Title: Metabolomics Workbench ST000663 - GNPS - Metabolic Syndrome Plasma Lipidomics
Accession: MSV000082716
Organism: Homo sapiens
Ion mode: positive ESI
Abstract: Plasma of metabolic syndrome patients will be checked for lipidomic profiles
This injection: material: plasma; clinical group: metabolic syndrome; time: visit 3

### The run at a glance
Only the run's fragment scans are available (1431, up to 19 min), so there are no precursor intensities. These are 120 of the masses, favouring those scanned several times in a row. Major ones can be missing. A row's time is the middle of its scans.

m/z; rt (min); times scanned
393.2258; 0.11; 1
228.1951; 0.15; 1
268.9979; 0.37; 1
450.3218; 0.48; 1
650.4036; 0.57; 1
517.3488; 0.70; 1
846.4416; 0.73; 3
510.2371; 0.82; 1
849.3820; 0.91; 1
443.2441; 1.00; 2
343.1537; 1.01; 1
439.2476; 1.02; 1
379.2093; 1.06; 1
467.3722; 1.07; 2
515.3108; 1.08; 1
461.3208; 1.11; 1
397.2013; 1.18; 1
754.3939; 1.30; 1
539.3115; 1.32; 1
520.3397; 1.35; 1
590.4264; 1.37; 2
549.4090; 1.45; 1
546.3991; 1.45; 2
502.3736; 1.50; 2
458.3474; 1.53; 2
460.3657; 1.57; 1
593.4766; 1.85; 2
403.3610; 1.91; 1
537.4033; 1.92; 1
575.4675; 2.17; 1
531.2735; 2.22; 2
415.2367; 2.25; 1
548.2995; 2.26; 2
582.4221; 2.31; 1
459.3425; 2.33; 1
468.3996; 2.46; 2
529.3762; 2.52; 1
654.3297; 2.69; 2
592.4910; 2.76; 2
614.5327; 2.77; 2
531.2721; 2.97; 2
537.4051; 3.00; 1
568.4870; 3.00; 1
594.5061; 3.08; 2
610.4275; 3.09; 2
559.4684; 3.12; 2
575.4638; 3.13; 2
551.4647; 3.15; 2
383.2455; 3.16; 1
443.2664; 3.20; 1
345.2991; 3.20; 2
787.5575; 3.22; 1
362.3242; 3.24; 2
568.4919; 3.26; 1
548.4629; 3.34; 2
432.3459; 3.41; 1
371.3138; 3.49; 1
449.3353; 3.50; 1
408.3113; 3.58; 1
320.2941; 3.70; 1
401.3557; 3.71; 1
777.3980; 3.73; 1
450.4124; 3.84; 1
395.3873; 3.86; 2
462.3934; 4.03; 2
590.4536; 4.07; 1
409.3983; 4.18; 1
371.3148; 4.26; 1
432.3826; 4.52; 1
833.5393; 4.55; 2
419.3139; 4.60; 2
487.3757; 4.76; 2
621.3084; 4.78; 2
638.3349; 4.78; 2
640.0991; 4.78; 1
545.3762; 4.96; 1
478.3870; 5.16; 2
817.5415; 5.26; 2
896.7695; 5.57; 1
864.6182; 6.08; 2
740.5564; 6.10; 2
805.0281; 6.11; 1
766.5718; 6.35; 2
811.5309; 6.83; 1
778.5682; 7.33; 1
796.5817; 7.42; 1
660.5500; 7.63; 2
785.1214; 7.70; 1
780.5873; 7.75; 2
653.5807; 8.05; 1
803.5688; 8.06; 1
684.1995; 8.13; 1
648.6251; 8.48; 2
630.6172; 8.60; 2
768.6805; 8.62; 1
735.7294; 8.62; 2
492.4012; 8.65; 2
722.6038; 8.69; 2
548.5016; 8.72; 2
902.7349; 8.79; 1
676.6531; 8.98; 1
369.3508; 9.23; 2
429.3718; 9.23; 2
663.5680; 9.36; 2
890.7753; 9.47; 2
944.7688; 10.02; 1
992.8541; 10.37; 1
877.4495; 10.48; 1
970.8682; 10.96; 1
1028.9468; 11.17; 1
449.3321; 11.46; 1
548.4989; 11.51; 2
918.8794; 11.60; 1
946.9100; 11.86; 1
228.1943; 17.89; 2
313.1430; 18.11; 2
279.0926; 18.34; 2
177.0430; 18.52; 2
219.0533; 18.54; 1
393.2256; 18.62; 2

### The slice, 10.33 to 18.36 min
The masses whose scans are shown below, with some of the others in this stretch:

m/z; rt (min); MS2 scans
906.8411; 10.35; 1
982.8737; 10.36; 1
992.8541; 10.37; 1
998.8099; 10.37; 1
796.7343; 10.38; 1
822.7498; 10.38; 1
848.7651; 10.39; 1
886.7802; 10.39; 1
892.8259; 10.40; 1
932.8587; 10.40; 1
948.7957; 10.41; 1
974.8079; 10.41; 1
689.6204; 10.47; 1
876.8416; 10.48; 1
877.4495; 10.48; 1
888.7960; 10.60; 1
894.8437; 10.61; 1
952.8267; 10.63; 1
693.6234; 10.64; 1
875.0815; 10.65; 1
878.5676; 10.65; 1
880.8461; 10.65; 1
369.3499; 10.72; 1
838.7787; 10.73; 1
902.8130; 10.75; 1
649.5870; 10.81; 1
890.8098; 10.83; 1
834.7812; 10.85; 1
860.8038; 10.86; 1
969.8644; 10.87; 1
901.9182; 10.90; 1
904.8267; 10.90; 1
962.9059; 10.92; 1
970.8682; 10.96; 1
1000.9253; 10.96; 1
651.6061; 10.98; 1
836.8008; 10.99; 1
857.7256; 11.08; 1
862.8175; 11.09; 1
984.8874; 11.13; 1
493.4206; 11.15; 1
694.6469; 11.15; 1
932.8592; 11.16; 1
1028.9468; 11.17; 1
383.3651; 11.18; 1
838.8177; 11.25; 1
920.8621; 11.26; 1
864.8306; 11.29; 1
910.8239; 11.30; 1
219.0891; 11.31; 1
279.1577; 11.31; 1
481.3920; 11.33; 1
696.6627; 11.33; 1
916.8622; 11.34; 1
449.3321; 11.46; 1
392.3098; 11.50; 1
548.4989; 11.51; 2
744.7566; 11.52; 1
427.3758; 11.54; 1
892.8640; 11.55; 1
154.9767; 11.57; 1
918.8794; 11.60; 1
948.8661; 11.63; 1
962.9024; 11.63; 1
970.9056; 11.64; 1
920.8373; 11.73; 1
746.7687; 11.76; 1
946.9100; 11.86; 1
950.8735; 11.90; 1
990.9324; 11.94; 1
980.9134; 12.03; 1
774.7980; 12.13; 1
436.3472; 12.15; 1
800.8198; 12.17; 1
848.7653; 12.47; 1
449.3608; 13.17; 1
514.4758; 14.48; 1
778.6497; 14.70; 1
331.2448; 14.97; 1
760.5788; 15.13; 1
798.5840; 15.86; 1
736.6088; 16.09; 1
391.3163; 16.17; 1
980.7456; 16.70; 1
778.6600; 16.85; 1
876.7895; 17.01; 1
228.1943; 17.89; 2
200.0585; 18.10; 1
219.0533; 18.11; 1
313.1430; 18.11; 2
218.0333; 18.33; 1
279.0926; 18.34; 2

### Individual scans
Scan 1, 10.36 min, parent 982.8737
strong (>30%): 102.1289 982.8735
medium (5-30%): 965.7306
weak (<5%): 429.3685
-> Tentative composition C63H116NO6+. This scan alone may not settle the call.

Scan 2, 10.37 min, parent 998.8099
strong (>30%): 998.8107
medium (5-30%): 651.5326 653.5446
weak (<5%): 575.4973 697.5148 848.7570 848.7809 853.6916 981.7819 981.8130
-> The ion is C65H108NO6+. Estimated probability 0.92. Likely class: Glycerolipids.
Peak assignments: 651.5326 = C43H71O4+; 653.5446 = C43H73O4+; 697.5148 = C47H69O4+; 848.7570 = C60H98NO+; 848.7809 = C57H102NO3+; 853.6916 = C57H91NO4+•; 981.7819 = C65H105O6+ loss of NH3; 981.8130 = C65H107NO5+•; 998.8107 = C65H108NO6+ (precursor)

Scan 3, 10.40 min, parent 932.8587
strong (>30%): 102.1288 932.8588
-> The ion is C59H114NO6+. This scan alone may not settle the call.

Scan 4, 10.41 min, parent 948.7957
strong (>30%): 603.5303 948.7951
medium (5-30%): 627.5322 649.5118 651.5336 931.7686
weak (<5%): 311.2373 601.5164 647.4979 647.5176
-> Level 3: TG 58:8 | C61H102O6 | [M+NH4]+.
Peak assignments: 311.2373 = C22H31O+; 601.5164 = C39H69O4+; 603.5303 = C39H71O4+; 627.5322 = C41H71O4+; 647.4979 = C43H67O4+; 651.5336 = C43H71O4+; 931.7686 = C61H103O6+ loss of NH3; 948.7951 = C61H106NO6+ (precursor)

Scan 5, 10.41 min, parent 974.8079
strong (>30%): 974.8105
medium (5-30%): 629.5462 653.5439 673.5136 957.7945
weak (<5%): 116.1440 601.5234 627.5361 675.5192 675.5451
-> The ion is C63H108NO6+. Estimated probability 0.99. Likely class: Glycerolipids.
Peak assignments: 629.5462 = C41H73O4+; 673.5136 = C45H69O4+; 675.5192 = C44H69NO4+•; 675.5451 = C41H73NO6+•; 957.7945 = C63H105O6+ loss of NH3; 974.8105 = C63H108NO6+ (precursor)

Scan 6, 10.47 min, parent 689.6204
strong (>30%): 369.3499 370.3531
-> Tentative composition C48H81O2+.

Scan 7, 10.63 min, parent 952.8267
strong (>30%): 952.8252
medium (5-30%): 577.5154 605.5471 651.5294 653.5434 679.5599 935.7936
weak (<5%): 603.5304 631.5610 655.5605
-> The ion is C61H110NO6+. Estimated probability 1.00. Likely class: Glycerolipids.
Peak assignments: 577.5154 = C37H69O4+; 603.5304 = C39H71O4+; 605.5471 = C39H73O4+; 631.5610 = C41H75O4+; 651.5294 = C43H71O4+; 655.5605 = C43H75O4+; 679.5599 = C45H75O4+; 952.8252 = C61H110NO6+ (precursor)

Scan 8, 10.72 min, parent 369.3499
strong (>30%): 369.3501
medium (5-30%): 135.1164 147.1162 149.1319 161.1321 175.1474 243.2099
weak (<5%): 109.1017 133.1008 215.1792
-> The ion is C27H45+. Estimated probability 1.00.
Peak assignments: 109.1017 = C8H13+; 133.1008 = C10H13+; 135.1164 = C10H15+; 147.1162 = C11H15+; 149.1319 = C11H17+; 161.1321 = C12H17+; 175.1474 = C13H19+; 215.1792 = C16H23+; 243.2099 = C18H27+; 369.3501 = C27H45+ (precursor)

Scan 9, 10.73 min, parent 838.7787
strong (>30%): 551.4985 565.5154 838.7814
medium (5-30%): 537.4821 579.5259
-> Level 3: TG 49:0 | C52H100O6 | [M+NH4]+.
Peak assignments: 551.4985 = C35H67O4+; 565.5154 = C36H69O4+; 838.7814 = C52H104NO6+ (precursor)

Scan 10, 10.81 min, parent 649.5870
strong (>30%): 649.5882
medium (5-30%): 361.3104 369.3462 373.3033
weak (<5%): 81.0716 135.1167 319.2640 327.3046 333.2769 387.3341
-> The ion is C45H77O2+. This scan alone may not settle the call.

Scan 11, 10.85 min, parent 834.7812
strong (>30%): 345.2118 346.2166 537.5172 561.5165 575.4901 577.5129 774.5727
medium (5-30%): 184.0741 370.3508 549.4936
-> The ion is C53H104NO5+. This scan alone may not settle the call.

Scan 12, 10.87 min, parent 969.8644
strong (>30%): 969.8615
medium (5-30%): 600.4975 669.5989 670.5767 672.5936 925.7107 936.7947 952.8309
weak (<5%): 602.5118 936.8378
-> Tentative composition C62H114NO6+. The selected precursor is its M+1 isotope peak. Estimated probability 0.64.

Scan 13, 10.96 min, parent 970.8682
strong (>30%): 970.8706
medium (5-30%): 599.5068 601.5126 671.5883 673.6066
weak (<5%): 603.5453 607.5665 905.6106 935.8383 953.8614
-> The ion is C62H116NO6+. This scan alone may not settle the call.

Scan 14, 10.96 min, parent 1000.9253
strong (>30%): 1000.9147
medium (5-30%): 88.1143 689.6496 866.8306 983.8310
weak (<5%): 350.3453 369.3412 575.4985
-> Tentative composition C64H122NO6+. This scan alone may not settle the call.

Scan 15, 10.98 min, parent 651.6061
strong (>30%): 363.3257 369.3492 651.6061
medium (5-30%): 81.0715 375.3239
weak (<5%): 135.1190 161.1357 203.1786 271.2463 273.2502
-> Tentatively the lipid CE 18:1 (C45H78O2, [M+H]+). Estimated probability 0.59.
Peak assignments: 203.1786 = C15H23+; 363.3257 = C24H43O2+; 369.3492 = C27H45+; 375.3239 = C25H43O2+; 651.6061 = C45H79O2+ (precursor)

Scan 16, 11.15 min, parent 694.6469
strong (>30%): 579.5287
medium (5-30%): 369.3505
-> The ion is C47H84NO2+. This scan alone may not settle the call. Some main peaks are unassigned, so the spectrum may be mixed.

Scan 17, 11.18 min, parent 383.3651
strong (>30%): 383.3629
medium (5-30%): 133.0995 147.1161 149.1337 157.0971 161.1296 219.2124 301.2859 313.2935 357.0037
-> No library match. No confident formula. By mass alone: 147.1161 C11H15+.

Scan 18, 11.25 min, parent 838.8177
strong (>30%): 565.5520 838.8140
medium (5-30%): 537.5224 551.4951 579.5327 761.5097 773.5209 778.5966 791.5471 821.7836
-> Tentative composition C53H108NO5+.
Peak assignments: 537.5224 = C35H69O3+; 565.5520 = C37H73O3+; 838.8140 = C53H108NO5+ (precursor)

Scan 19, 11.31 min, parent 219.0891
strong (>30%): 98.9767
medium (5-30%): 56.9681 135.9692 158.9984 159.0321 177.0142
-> Reads as metal adduct ion. Estimated probability 0.71.

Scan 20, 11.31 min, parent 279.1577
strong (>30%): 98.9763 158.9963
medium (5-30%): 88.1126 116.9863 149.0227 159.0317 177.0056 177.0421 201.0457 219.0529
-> Probably not a sample metabolite as such: calcium adduct ion, CaC10H27N2O4+. Estimated probability 0.73.

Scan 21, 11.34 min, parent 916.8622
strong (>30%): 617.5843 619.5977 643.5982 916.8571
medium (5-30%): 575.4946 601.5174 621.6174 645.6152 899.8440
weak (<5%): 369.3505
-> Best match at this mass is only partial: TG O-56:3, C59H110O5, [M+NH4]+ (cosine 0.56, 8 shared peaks). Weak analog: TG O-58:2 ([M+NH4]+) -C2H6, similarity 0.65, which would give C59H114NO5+. No confident formula.

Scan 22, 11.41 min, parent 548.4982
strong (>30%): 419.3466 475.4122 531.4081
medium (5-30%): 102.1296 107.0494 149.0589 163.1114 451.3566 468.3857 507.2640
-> Tentative composition C35H66NO3+. This scan alone may not settle the call.

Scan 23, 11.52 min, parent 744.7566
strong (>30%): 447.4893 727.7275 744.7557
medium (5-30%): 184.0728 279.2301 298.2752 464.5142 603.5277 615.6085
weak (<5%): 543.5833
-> C50H98NO2+; most likely C50H94O2 as [M+NH4]+. No structure assigned. Estimated probability 0.81.
Candidates for C50H94O2 [M+NH4]+, with the chance of each: dotriacontyl (9Z,12Z,15Z)-octadeca-9,12,15-trienoate, CCC=CCC=CCC=CCCCCCCCC(=O)OCCCCCCCCCCCCCCCCCCCCCCCCCCCCCCCC (0.28); CCC=CCC=CCC=CCCCCCCCC(=O)OCCCCCCCCCCCCCCCCCCCCCCCCCCCCC(C)CC (0.08); CCC=CCC=CCC=CCCCCCCCC(=O)OCCCCCCCCCCCCCCCCCCCCCCCCCCCCCC(C)C (0.07); none of these (0.57)
Peak assignments: 279.2301 = C18H31O2+; 298.2752 = C18H36NO2+; 447.4893 = C32H63+; 543.5833 = C39H75+; 615.6085 = C42H79O2+; 727.7275 = C50H95O2+ loss of NH3; 744.7557 = C50H98NO2+ (precursor)

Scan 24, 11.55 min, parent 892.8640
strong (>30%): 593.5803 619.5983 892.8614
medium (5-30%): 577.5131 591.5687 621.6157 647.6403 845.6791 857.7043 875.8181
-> The ion is C57H114NO5+. This scan alone may not settle the call.

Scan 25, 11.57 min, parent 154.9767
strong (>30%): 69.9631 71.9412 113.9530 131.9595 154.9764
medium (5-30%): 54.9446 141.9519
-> Reads as inorganic or metal-containing ion. Estimated probability 0.80.

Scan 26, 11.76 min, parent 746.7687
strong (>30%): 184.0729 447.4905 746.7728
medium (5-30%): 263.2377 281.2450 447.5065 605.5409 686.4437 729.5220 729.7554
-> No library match. No confident formula.

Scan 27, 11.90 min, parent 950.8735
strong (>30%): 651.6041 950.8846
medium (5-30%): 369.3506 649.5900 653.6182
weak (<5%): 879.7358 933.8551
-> Tentative composition C63H114NO4+. The selected precursor is its M+2 isotope peak. Estimated probability 0.53.

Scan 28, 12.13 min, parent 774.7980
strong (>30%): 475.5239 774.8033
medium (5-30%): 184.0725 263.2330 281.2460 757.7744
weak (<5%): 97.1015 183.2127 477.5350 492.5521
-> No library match. No confident formula. Precursor loses NH3 to 757.7744. By mass alone: 97.1015 C7H13+.

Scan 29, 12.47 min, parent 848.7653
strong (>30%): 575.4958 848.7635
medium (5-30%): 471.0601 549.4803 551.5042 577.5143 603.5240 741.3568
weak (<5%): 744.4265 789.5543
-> The ion is C53H102NO6+. This scan alone may not settle the call.

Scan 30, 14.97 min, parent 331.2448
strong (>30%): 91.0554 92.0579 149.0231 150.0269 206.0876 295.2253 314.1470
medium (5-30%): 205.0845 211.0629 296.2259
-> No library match. No confident formula. Precursor loses 2 H2O to 295.2253.

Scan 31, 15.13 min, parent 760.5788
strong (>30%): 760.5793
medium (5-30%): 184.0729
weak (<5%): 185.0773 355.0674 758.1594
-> C42H83NO8P+; most likely C42H82NO8P as [M+H]+. No structure assigned. Estimated probability 0.94. Likely class: Glycerophospholipids.
Peak assignments: 184.0729 = C5H15NO4P+; 760.5793 = C42H83NO8P+ (precursor)

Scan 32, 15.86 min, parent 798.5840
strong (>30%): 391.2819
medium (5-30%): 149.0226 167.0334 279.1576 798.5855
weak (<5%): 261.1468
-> Tentative composition C48H80NO8+. This ion alone may not settle the call. Estimated probability 0.57.
Peak assignments: 149.0226 = C8H5O3+; 167.0334 = C8H7O4+; 261.1468 = C16H21O3+; 279.1576 = C16H23O4+; 391.2819 = C24H39O4+; 798.5855 = C48H80NO8+ (precursor)

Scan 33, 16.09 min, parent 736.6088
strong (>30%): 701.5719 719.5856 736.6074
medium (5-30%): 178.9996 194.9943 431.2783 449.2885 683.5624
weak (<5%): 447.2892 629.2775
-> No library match. No confident formula. Precursor loses NH3 to 719.5856, H2O + NH3 to 701.5719.

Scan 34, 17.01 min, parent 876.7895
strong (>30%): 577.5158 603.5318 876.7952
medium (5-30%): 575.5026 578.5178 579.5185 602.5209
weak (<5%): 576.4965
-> Tentative composition C55H104NO6+.

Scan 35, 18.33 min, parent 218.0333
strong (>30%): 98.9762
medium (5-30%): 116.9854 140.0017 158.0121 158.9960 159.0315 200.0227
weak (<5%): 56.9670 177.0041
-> Probably not a sample metabolite as such: calcium adduct ion, CaC6H12NO5+. Estimated probability 0.62.

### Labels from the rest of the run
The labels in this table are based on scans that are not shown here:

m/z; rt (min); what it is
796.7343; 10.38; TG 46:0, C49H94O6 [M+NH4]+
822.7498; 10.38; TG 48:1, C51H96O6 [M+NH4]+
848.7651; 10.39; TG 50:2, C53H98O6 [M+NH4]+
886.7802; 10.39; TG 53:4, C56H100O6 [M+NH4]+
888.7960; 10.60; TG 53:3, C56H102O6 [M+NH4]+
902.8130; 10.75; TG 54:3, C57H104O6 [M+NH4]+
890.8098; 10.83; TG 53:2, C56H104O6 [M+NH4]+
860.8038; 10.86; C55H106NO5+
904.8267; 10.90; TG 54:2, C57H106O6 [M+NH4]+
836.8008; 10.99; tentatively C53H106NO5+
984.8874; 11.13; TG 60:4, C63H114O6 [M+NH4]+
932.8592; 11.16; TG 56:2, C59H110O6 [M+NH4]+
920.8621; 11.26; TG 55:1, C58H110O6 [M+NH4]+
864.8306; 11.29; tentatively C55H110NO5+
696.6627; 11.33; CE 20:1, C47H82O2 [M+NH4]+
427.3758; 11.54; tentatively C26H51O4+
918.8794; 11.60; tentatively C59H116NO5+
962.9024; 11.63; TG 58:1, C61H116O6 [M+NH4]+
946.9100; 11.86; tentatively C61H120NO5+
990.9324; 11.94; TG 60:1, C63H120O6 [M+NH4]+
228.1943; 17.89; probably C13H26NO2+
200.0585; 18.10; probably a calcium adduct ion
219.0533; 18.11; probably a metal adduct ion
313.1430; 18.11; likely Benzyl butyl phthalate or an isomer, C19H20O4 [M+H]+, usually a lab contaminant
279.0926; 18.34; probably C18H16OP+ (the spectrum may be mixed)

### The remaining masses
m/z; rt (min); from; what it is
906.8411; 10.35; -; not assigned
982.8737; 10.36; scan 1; tentatively C63H116NO6+
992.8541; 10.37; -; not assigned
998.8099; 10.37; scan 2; C65H108NO6+
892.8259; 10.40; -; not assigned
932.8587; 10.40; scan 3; probably C59H114NO6+
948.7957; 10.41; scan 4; TG 58:8, C61H102O6 [M+NH4]+
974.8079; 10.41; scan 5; C63H108NO6+
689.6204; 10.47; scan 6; tentatively C48H81O2+
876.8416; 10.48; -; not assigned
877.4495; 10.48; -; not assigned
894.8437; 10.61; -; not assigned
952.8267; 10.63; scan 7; C61H110NO6+
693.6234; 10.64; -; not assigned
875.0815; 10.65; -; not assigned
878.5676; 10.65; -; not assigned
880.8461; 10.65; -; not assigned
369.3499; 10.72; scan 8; C27H45+
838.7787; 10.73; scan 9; TG 49:0, C52H100O6 [M+NH4]+
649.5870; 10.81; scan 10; probably C45H77O2+
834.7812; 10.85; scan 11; probably C53H104NO5+
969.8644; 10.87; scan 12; perhaps an isotope peak of C62H114NO6+
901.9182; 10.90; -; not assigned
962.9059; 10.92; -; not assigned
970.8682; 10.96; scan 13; probably C62H116NO6+
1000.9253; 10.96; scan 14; tentatively C64H122NO6+
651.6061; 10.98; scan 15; tentatively CE 18:1, C45H78O2 [M+H]+
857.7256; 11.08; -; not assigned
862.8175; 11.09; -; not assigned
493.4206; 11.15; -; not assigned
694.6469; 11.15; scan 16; probably C47H84NO2+ (the spectrum may be mixed)
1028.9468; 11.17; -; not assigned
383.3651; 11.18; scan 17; not assigned
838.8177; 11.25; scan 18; tentatively C53H108NO5+
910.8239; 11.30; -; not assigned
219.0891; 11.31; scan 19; probably a metal adduct ion
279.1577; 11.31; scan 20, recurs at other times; probably a calcium adduct ion (perhaps background, or a peak's tail)
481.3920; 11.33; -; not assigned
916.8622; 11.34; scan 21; not assigned
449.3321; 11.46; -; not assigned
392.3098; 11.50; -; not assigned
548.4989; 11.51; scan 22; tentatively C35H66NO3+
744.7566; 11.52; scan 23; probably C50H94O2 [M+NH4]+
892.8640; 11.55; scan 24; probably C57H114NO5+
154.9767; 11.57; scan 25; probably an inorganic or metal-containing ion
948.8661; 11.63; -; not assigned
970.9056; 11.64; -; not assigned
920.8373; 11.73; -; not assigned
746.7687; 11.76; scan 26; not assigned
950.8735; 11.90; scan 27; perhaps an isotope peak of C63H114NO4+
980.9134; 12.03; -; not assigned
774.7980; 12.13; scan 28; not assigned
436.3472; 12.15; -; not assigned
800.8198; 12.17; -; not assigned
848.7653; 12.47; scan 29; probably C53H102NO6+
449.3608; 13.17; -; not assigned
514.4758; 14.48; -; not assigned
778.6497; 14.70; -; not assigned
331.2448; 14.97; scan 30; not assigned
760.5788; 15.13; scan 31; probably C42H82NO8P [M+H]+
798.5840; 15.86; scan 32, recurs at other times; tentatively C48H80NO8+ (perhaps background, or a peak's tail)
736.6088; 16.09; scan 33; not assigned
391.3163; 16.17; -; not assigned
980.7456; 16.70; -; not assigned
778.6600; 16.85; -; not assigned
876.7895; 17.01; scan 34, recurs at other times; perhaps an isotope peak of C55H104NO6+ (perhaps background, or a peak's tail)
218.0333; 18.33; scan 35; probably a calcium adduct ion